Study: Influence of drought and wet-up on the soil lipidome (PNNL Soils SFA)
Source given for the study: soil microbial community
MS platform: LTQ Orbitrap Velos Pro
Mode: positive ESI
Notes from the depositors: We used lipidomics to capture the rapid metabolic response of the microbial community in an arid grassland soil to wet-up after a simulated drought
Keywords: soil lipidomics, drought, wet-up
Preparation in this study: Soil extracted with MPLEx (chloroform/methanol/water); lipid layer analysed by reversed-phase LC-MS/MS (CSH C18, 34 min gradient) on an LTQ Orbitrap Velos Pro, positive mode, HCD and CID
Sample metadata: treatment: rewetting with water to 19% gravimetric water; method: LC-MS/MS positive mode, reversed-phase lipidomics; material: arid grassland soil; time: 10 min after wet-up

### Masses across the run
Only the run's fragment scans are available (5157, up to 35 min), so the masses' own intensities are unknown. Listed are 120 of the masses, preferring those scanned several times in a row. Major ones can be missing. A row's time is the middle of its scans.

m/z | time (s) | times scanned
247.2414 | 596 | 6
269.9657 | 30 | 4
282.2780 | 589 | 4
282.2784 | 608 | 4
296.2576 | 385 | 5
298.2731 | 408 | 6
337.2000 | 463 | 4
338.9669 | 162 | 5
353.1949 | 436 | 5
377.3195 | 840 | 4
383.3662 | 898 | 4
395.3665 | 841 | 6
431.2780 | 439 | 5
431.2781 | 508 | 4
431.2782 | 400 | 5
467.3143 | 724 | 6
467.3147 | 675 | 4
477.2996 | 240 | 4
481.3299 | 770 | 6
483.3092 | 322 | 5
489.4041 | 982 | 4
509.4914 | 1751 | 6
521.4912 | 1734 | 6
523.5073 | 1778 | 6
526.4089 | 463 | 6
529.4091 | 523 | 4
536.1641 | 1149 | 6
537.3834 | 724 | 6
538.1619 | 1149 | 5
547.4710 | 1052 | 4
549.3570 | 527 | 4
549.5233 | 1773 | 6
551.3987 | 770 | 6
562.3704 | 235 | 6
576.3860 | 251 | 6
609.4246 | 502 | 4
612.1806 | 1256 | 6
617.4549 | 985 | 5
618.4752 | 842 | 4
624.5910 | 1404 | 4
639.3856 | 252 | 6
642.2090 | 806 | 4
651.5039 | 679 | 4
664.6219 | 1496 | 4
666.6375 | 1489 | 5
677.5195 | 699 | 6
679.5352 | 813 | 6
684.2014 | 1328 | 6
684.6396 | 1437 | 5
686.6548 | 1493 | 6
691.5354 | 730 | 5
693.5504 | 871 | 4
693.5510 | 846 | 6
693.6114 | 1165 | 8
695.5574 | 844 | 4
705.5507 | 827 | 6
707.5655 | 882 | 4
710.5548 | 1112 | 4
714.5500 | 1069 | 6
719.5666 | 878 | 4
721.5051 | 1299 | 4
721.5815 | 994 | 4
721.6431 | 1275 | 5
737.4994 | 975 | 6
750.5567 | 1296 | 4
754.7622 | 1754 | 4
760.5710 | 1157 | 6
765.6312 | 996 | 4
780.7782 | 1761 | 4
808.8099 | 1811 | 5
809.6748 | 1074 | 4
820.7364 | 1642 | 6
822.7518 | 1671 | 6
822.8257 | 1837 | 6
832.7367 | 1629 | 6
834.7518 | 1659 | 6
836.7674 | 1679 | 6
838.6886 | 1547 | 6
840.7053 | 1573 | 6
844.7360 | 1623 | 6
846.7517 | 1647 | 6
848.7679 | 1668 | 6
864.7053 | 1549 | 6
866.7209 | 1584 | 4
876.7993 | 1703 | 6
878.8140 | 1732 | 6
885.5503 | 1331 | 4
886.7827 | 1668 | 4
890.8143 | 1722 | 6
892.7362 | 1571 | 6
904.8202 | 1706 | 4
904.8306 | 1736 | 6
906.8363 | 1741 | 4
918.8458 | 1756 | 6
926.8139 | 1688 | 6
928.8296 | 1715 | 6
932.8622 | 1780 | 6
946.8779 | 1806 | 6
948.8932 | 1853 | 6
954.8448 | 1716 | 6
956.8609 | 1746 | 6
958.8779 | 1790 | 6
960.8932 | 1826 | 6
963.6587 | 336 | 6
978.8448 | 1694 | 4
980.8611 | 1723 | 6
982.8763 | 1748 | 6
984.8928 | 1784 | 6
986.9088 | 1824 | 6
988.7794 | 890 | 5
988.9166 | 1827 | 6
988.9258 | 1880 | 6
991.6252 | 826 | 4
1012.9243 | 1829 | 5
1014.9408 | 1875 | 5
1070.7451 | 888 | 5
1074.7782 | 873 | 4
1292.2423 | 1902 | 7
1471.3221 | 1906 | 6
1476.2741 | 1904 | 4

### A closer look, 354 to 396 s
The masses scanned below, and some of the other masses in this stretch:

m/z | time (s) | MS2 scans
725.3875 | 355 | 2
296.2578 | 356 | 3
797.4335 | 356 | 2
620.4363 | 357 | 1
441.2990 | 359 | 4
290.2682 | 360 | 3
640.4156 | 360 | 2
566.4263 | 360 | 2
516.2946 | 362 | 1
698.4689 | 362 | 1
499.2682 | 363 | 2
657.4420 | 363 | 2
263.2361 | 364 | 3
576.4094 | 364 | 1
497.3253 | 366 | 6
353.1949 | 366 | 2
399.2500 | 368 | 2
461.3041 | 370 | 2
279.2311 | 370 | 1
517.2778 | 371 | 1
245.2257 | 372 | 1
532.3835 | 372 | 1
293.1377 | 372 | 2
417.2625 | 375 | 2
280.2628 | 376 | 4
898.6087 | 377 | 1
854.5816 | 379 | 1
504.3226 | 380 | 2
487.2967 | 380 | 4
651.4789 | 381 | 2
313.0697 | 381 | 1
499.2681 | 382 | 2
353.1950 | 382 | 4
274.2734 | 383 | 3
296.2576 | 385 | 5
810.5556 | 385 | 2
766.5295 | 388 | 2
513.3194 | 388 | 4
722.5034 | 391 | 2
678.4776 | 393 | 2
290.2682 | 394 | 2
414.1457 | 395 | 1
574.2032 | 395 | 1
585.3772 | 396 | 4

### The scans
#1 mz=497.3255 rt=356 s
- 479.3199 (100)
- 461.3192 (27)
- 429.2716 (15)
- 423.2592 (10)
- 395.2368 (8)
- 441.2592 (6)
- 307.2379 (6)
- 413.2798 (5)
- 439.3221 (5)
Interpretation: Ion formula C31H45O5+; adduct and structure open. A better scan would help confirm this.

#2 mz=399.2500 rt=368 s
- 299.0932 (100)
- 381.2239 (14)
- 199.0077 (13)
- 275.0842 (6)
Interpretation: Best ion formula, uncertain: C18H40O7P+. A better scan would help confirm this. Some main peaks are unassigned, so the spectrum may be mixed.

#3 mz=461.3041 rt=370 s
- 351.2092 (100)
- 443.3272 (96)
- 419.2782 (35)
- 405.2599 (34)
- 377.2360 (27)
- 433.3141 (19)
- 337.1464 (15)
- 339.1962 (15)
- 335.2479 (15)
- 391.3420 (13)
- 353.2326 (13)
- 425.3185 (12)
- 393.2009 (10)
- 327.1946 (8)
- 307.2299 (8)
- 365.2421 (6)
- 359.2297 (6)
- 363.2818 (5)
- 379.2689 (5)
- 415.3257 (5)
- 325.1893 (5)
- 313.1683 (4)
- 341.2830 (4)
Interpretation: Best ion formula, uncertain: C31H41O3+. May be an in-source fragment. Some main peaks are unassigned, so the spectrum may be mixed.

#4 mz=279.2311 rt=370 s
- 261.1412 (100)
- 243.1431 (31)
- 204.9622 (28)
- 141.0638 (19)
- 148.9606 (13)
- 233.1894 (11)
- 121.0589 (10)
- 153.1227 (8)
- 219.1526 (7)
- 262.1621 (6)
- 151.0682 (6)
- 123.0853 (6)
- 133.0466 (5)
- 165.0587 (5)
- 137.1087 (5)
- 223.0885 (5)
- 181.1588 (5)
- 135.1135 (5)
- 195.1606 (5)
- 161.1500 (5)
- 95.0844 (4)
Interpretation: Best ion formula, uncertain: C18H31O2+. Some main peaks are unassigned, so the spectrum may be mixed.

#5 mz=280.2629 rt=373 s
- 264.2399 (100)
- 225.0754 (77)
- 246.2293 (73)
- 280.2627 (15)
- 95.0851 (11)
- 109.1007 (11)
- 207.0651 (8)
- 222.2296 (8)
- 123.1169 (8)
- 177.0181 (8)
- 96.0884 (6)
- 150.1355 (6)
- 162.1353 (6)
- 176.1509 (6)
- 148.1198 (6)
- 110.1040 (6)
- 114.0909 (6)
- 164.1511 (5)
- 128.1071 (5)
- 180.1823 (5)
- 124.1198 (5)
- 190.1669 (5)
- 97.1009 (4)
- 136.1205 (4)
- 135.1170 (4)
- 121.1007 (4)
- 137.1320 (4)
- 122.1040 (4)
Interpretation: Best ion formula, uncertain: C18H34NO+. Some main peaks are unassigned, so the spectrum may be mixed.

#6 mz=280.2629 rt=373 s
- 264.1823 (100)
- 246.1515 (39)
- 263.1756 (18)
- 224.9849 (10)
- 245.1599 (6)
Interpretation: Ion formula C18H34NO+; adduct and structure open. A better scan would help confirm this. Some main peaks are unassigned, so the spectrum may be mixed.

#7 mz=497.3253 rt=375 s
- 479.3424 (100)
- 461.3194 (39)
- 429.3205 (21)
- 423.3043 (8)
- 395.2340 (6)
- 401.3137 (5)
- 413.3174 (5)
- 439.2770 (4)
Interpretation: Ion formula C31H45O5+; adduct and structure open. A better scan would help confirm this. Some main peaks are unassigned, so the spectrum may be mixed.

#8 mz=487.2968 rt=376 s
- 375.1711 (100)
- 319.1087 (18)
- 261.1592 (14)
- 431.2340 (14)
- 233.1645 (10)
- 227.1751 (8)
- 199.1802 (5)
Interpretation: Tentatively CC(C)(C)c1cc2c(c(C(C)(C)C)c1)OP(=O)(O)Oc1c(cc(C(C)(C)C)cc1C(C)(C)C)C2 (C29H43O4P, [M+H]+). Confidence 0.51. Class: Organic phosphoric acids and derivatives.
Peak assignments:
319.1087 = C17H20O4P+ loss of C12H24
375.1711 = C21H28O4P+ loss of C8H16
431.2340 = C25H36O4P+ loss of C4H8
Chance of each structure for C29H43O4P [M+H]+:
CC(C)(C)c1cc2c(c(C(C)(C)C)c1)OP(=O)(O)Oc1c(cc(C(C)(C)C)cc1C(C)(C)C)C2, p=51%
CC(C)(C)c1ccc2c(C(C)(C)C)c1Cc1c(C(C)(C)C)ccc(c1C(C)(C)C)OP(=O)(O)O2, p=4%
COP1(=O)Oc2c(cc(C(C)(C)C)cc2C(C)(C)C)-c2cc(C(C)(C)C)cc(C(C)(C)C)c2O1, p=4%
CC(C)(C)c1cc2c(c(C(C)(C)C)c1)Cc1c(cc(C(C)(C)C)cc1C(C)(C)C)OP(=O)(O)O2, p=4%
not listed, p=37%

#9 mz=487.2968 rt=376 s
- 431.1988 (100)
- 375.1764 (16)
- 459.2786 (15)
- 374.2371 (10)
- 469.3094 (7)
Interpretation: Ion formula C29H44O4P+; adduct and structure open. A better scan would help confirm this. Some main peaks are unassigned, so the spectrum may be mixed.

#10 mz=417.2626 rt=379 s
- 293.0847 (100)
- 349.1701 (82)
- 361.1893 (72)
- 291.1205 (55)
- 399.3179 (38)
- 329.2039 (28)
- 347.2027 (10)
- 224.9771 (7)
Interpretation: Ion formula C25H37O5+; adduct and structure open. A better scan would help confirm this. Some main peaks are unassigned, so the spectrum may be mixed.

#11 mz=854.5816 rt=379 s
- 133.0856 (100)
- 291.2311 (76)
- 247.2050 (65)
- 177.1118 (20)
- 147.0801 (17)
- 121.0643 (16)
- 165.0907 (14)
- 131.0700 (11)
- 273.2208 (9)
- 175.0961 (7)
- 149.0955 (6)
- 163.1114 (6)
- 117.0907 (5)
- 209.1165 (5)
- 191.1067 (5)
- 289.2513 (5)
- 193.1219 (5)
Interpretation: [M+NH4]+ of C43H80O15; a weak lead is CCCCCCCCCc1ccc(OCCOCCOCCOCCOCCOCCOCCOCCOCCOCCOCCOCCOCCOCCO)cc1 or something close to it. Confidence 0.52. Class: Phenol ethers.
Peak assignments:
117.0907 = C6H13O2+
121.0643 = C8H9O+
131.0700 = C6H11O3+
133.0856 = C6H13O3+
147.0801 = C10H11O+
149.0955 = C10H13O+
163.1114 = C11H15O+
165.0907 = C10H13O2+
175.0961 = C8H15O4+
177.1118 = C8H17O4+
191.1067 = C12H15O2+
193.1219 = C12H17O2+
209.1165 = C12H17O3+
247.2050 = C17H27O+
273.2208 = C19H29O+
289.2513 = C20H33O+
291.2311 = C19H31O2+
Chance of each structure for C43H80O15 [M+NH4]+:
CCCCCCCCCc1ccc(OCCOCCOCCOCCOCCOCCOCCOCCOCCOCCOCCOCCOCCOCCO)cc1, p=23%
CCC(C)CCC(CC)c1ccc(OCCOCCOCCOCCOCCOCCOCCOCCOCCOCCOCCOCCOCCOCCO)cc1, p=4%
CCCCCCC(C)(C)c1ccc(OCCOCCOCCOCCOCCOCCOCCOCCOCCOCCOCCOCCOCCOCCO)cc1, p=3%
not listed, p=70%

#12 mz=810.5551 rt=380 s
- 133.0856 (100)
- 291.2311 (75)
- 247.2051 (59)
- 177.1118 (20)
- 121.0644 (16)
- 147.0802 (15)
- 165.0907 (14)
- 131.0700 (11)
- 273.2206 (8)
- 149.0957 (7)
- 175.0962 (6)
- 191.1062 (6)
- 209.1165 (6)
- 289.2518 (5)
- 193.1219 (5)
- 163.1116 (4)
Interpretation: [M+NH4]+ of C41H76O14; a weak lead is CCCCCCCCCc1ccc(OCCOCCOCCOCCOCCOCCOCCOCCOCCOCCOCCOCCOCCO)cc1 or something close to it. Confidence 0.53. Class: Phenol ethers.
Peak assignments:
121.0644 = C8H9O+
131.0700 = C6H11O3+
133.0856 = C6H13O3+
147.0802 = C10H11O+
149.0957 = C10H13O+
163.1116 = C11H15O+
165.0907 = C10H13O2+
175.0962 = C8H15O4+
177.1118 = C8H17O4+
191.1062 = C12H15O2+
193.1219 = C12H17O2+
209.1165 = C12H17O3+
247.2051 = C17H27O+
273.2206 = C19H29O+
289.2518 = C20H33O+
291.2311 = C19H31O2+
Chance of each structure for C41H76O14 [M+NH4]+:
CCCCCCCCCc1ccc(OCCOCCOCCOCCOCCOCCOCCOCCOCCOCCOCCOCCOCCO)cc1, p=38%
CCC(C)CCC(CC)c1ccc(OCCOCCOCCOCCOCCOCCOCCOCCOCCOCCOCCOCCOCCO)cc1, p=6%
CCCCCCC(C)(C)c1ccc(OCCOCCOCCOCCOCCOCCOCCOCCOCCOCCOCCOCCOCCO)cc1, p=5%
CCCCCC(C)(CC)c1ccc(OCCOCCOCCOCCOCCOCCOCCOCCOCCOCCOCCOCCOCCO)cc1, p=4%
not listed, p=47%

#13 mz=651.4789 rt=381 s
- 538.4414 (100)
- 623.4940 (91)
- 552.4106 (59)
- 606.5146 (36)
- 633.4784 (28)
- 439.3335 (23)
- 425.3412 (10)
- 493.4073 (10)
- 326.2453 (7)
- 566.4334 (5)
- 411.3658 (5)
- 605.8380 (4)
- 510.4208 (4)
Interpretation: Best ion formula, uncertain: C34H63N6O6+. Confidence 0.58.
Peak assignments:
425.3412 = C29H45O2+
510.4208 = C24H56N5O6+ loss of C10H7N
552.4106 = C29H54N5O5+ loss of C5H9NO

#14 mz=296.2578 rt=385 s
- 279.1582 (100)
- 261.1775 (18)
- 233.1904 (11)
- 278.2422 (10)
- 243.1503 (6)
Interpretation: Ion formula C18H34NO2+; adduct and structure open. A better scan would help confirm this. Some main peaks are unassigned, so the spectrum may be mixed.

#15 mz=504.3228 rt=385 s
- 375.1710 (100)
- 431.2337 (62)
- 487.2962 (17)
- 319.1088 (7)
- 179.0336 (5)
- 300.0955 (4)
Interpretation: Elutes with scan 8, and the two masses fit one molecule, C29H43O4P, as [M+H]+ there and [M+NH4]+ here. So this ion is probably C29H47NO4P+.
Peak assignments:
319.1088 = C17H20O4P+ loss of C12H27N
375.1710 = C21H28O4P+ loss of C8H19N
431.2337 = C25H36O4P+ loss of C4H11N
487.2962 = C29H44O4P+ loss of NH3
Chance of each structure for C29H43O4P [M+NH4]+:
CC(C)(C)c1cc2c(c(C(C)(C)C)c1)OP(=O)(O)Oc1c(cc(C(C)(C)C)cc1C(C)(C)C)C2, p=47%
not listed, p=53%

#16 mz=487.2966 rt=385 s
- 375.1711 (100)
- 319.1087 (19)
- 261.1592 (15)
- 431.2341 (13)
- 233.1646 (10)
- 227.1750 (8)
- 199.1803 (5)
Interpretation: Tentatively CC(C)(C)c1cc2c(c(C(C)(C)C)c1)OP(=O)(O)Oc1c(cc(C(C)(C)C)cc1C(C)(C)C)C2 (C29H43O4P, [M+H]+). Confidence 0.51. Class: Organic phosphoric acids and derivatives.
Peak assignments:
319.1087 = C17H20O4P+ loss of C12H24
375.1711 = C21H28O4P+ loss of C8H16
431.2341 = C25H36O4P+ loss of C4H8
Chance of each structure for C29H43O4P [M+H]+:
CC(C)(C)c1cc2c(c(C(C)(C)C)c1)OP(=O)(O)Oc1c(cc(C(C)(C)C)cc1C(C)(C)C)C2, p=51%
CC(C)(C)c1ccc2c(C(C)(C)C)c1Cc1c(C(C)(C)C)ccc(c1C(C)(C)C)OP(=O)(O)O2, p=4%
COP1(=O)Oc2c(cc(C(C)(C)C)cc2C(C)(C)C)-c2cc(C(C)(C)C)cc(C(C)(C)C)c2O1, p=4%
CC(C)(C)c1cc2c(c(C(C)(C)C)c1)Cc1c(cc(C(C)(C)C)cc1C(C)(C)C)OP(=O)(O)O2, p=4%
not listed, p=37%

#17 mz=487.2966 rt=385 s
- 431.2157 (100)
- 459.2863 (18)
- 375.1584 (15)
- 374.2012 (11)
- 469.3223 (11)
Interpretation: Ion formula C29H44O4P+; adduct and structure open. A better scan would help confirm this. Some main peaks are unassigned, so the spectrum may be mixed.

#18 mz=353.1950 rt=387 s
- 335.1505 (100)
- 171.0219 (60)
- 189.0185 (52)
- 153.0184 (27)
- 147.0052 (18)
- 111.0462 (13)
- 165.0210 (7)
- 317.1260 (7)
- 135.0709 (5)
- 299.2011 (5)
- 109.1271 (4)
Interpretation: Ion formula C19H29O6+; adduct and structure open. A better scan would help confirm this.

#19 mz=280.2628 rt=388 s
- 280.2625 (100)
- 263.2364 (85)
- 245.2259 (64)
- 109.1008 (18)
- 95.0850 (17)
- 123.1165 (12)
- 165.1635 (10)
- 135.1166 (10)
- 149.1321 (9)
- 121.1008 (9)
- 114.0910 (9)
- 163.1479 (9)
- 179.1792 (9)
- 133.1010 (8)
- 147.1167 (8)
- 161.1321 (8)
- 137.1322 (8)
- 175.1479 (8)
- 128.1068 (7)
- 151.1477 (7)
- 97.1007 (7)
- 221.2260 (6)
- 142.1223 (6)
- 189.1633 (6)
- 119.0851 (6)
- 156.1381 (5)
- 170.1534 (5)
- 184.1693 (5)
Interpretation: A weak lead: FA 18:2 amide, C18H33NO, [M+H]+. Confidence 0.67.
Peak assignments:
95.0850 = C7H11+ loss of C11H23NO
97.1007 = C7H13+ loss of C11H21NO
109.1008 = C8H13+ loss of C10H21NO
114.0910 = C6H12NO+ loss of C12H22
119.0851 = C9H11+
121.1008 = C9H13+ loss of C9H21NO
123.1165 = C9H15+ loss of C9H19NO
128.1068 = C7H14NO+ loss of C11H20
133.1010 = C10H13+
135.1166 = C10H15+ loss of C8H19NO
137.1322 = C10H17+ loss of C8H17NO
142.1223 = C8H16NO+ loss of C10H18
147.1167 = C11H15+
149.1321 = C11H17+ loss of C7H17NO
151.1477 = C11H19+ loss of C7H15NO
156.1381 = C9H18NO+ loss of C9H16
163.1479 = C12H19+ loss of C6H15NO
165.1635 = C12H21+ loss of C6H13NO
170.1534 = C10H20NO+ loss of C8H14
179.1792 = C13H23+ loss of C5H11NO
184.1693 = C11H22NO+ loss of C7H12
221.2260 = C16H29+ loss of C2H5NO
245.2259 = C18H29+ loss of H2O + NH3
263.2364 = C18H31O+ loss of NH3
280.2625 = precursor

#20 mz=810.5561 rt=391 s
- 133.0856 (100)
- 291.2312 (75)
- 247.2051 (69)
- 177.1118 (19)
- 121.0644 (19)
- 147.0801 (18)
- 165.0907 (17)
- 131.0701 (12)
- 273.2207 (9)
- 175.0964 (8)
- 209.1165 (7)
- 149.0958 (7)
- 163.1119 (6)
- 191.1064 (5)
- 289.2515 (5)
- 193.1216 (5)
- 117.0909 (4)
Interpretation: [M+NH4]+ of C41H76O14; a weak lead is CCCCCCCCCc1ccc(OCCOCCOCCOCCOCCOCCOCCOCCOCCOCCOCCOCCOCCO)cc1 or something close to it. Confidence 0.53. Class: Phenol ethers.
Peak assignments:
117.0909 = C6H13O2+
121.0644 = C8H9O+
131.0701 = C6H11O3+
133.0856 = C6H13O3+
147.0801 = C10H11O+
149.0958 = C10H13O+
163.1119 = C11H15O+
165.0907 = C10H13O2+
175.0964 = C8H15O4+
177.1118 = C8H17O4+
191.1064 = C12H15O2+
193.1216 = C12H17O2+
209.1165 = C12H17O3+
247.2051 = C17H27O+
273.2207 = C19H29O+
289.2515 = C20H33O+
291.2312 = C19H31O2+
Chance of each structure for C41H76O14 [M+NH4]+:
CCCCCCCCCc1ccc(OCCOCCOCCOCCOCCOCCOCCOCCOCCOCCOCCOCCOCCO)cc1, p=38%
CCC(C)CCC(CC)c1ccc(OCCOCCOCCOCCOCCOCCOCCOCCOCCOCCOCCOCCOCCO)cc1, p=6%
CCCCCCC(C)(C)c1ccc(OCCOCCOCCOCCOCCOCCOCCOCCOCCOCCOCCOCCOCCO)cc1, p=5%
CCCCCC(C)(CC)c1ccc(OCCOCCOCCOCCOCCOCCOCCOCCOCCOCCOCCOCCOCCO)cc1, p=4%
not listed, p=47%

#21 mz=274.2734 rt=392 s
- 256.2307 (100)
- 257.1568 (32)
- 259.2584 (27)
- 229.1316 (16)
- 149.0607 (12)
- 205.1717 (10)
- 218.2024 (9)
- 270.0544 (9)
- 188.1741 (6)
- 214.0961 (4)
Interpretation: Best ion formula, uncertain: C16H36NO2+. Some main peaks are unassigned, so the spectrum may be mixed.

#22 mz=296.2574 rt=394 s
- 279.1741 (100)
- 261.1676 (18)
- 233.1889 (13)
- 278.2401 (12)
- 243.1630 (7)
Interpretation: Ion formula C18H34NO2+; adduct and structure open. A better scan would help confirm this. Some main peaks are unassigned, so the spectrum may be mixed.

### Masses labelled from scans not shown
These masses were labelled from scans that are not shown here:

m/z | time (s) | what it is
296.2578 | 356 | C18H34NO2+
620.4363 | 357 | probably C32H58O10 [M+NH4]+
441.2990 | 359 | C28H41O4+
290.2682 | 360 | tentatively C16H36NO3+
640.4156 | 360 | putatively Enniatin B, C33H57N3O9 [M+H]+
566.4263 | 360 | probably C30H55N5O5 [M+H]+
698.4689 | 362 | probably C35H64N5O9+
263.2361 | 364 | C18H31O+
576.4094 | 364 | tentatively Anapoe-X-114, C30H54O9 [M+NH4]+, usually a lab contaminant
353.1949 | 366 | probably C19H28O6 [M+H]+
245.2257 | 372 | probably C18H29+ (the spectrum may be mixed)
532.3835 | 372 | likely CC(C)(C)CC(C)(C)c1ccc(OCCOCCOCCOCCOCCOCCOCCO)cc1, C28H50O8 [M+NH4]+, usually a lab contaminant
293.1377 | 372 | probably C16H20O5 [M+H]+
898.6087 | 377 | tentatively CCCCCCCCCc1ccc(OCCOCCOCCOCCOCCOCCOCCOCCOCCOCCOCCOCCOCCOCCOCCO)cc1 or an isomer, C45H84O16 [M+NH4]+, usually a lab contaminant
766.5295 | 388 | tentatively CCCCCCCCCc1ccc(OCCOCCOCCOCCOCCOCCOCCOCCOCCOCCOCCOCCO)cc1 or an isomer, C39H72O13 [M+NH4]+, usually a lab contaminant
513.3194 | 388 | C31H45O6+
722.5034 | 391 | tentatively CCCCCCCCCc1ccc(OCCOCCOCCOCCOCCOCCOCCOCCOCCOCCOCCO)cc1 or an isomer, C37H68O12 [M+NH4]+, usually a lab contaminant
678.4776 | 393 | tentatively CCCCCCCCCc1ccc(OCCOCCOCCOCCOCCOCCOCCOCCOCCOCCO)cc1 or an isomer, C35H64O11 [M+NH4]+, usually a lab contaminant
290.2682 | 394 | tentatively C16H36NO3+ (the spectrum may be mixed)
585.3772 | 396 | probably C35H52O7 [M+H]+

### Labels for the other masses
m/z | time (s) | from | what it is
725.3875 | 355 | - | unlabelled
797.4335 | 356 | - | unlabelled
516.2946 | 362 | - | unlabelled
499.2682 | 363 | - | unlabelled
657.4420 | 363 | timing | probably [M+NH4]+ of the molecule that gives 640.4156 (putatively Enniatin B)
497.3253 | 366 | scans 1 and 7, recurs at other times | probably C31H45O5+ (perhaps background, or a peak's tail)
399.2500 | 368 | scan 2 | tentatively C18H40O7P+ (the spectrum may be mixed)
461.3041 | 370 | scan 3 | tentatively C31H41O3+ (the spectrum may be mixed)
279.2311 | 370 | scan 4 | tentatively C18H31O2+ (the spectrum may be mixed)
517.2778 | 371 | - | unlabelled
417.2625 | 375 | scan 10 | probably C25H37O5+ (the spectrum may be mixed)
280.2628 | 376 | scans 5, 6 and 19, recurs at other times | tentatively FA 18:2 amide, C18H33NO [M+H]+ (perhaps background, or a peak's tail)
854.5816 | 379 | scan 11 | tentatively CCCCCCCCCc1ccc(OCCOCCOCCOCCOCCOCCOCCOCCOCCOCCOCCOCCOCCOCCO)cc1 or an isomer, C43H80O15 [M+NH4]+, usually a lab contaminant
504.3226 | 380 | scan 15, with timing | probably [M+NH4]+ of the molecule that gives 487.2967 (C29H43O4P), usually a lab contaminant
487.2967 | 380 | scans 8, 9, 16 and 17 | tentatively CC(C)(C)c1cc2c(c(C(C)(C)C)c1)OP(=O)(O)Oc1c(cc(C(C)(C)C)cc1C(C)(C)C)C2, C29H43O4P [M+H]+, usually a lab contaminant
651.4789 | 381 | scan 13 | tentatively C34H63N6O6+
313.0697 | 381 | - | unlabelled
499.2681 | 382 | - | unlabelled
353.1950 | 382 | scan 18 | probably C19H29O6+
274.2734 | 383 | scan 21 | tentatively C16H36NO2+ (the spectrum may be mixed)
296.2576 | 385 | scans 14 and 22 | probably C18H34NO2+ (the spectrum may be mixed)
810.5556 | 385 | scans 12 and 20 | tentatively CCCCCCCCCc1ccc(OCCOCCOCCOCCOCCOCCOCCOCCOCCOCCOCCOCCOCCO)cc1 or an isomer, C41H76O14 [M+NH4]+, usually a lab contaminant
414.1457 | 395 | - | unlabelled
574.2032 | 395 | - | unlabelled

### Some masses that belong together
- At 360 s, 2 masses probably come from one molecule, putatively Enniatin B (C33H57N3O9): 640.4156 [M+H]+ and 657.4420 [M+NH4]+.
- At 380 s, 2 masses probably come from one molecule, tentatively CC(C)(C)c1cc2c(c(C(C)(C)C)c1)OP(=O)(O)Oc1c(cc(C(C)(C)C)cc1C(C)(C)C)C2 (C29H43O4P), usually a lab contaminant: 487.2967 [M+H]+ and 504.3226 [M+NH4]+.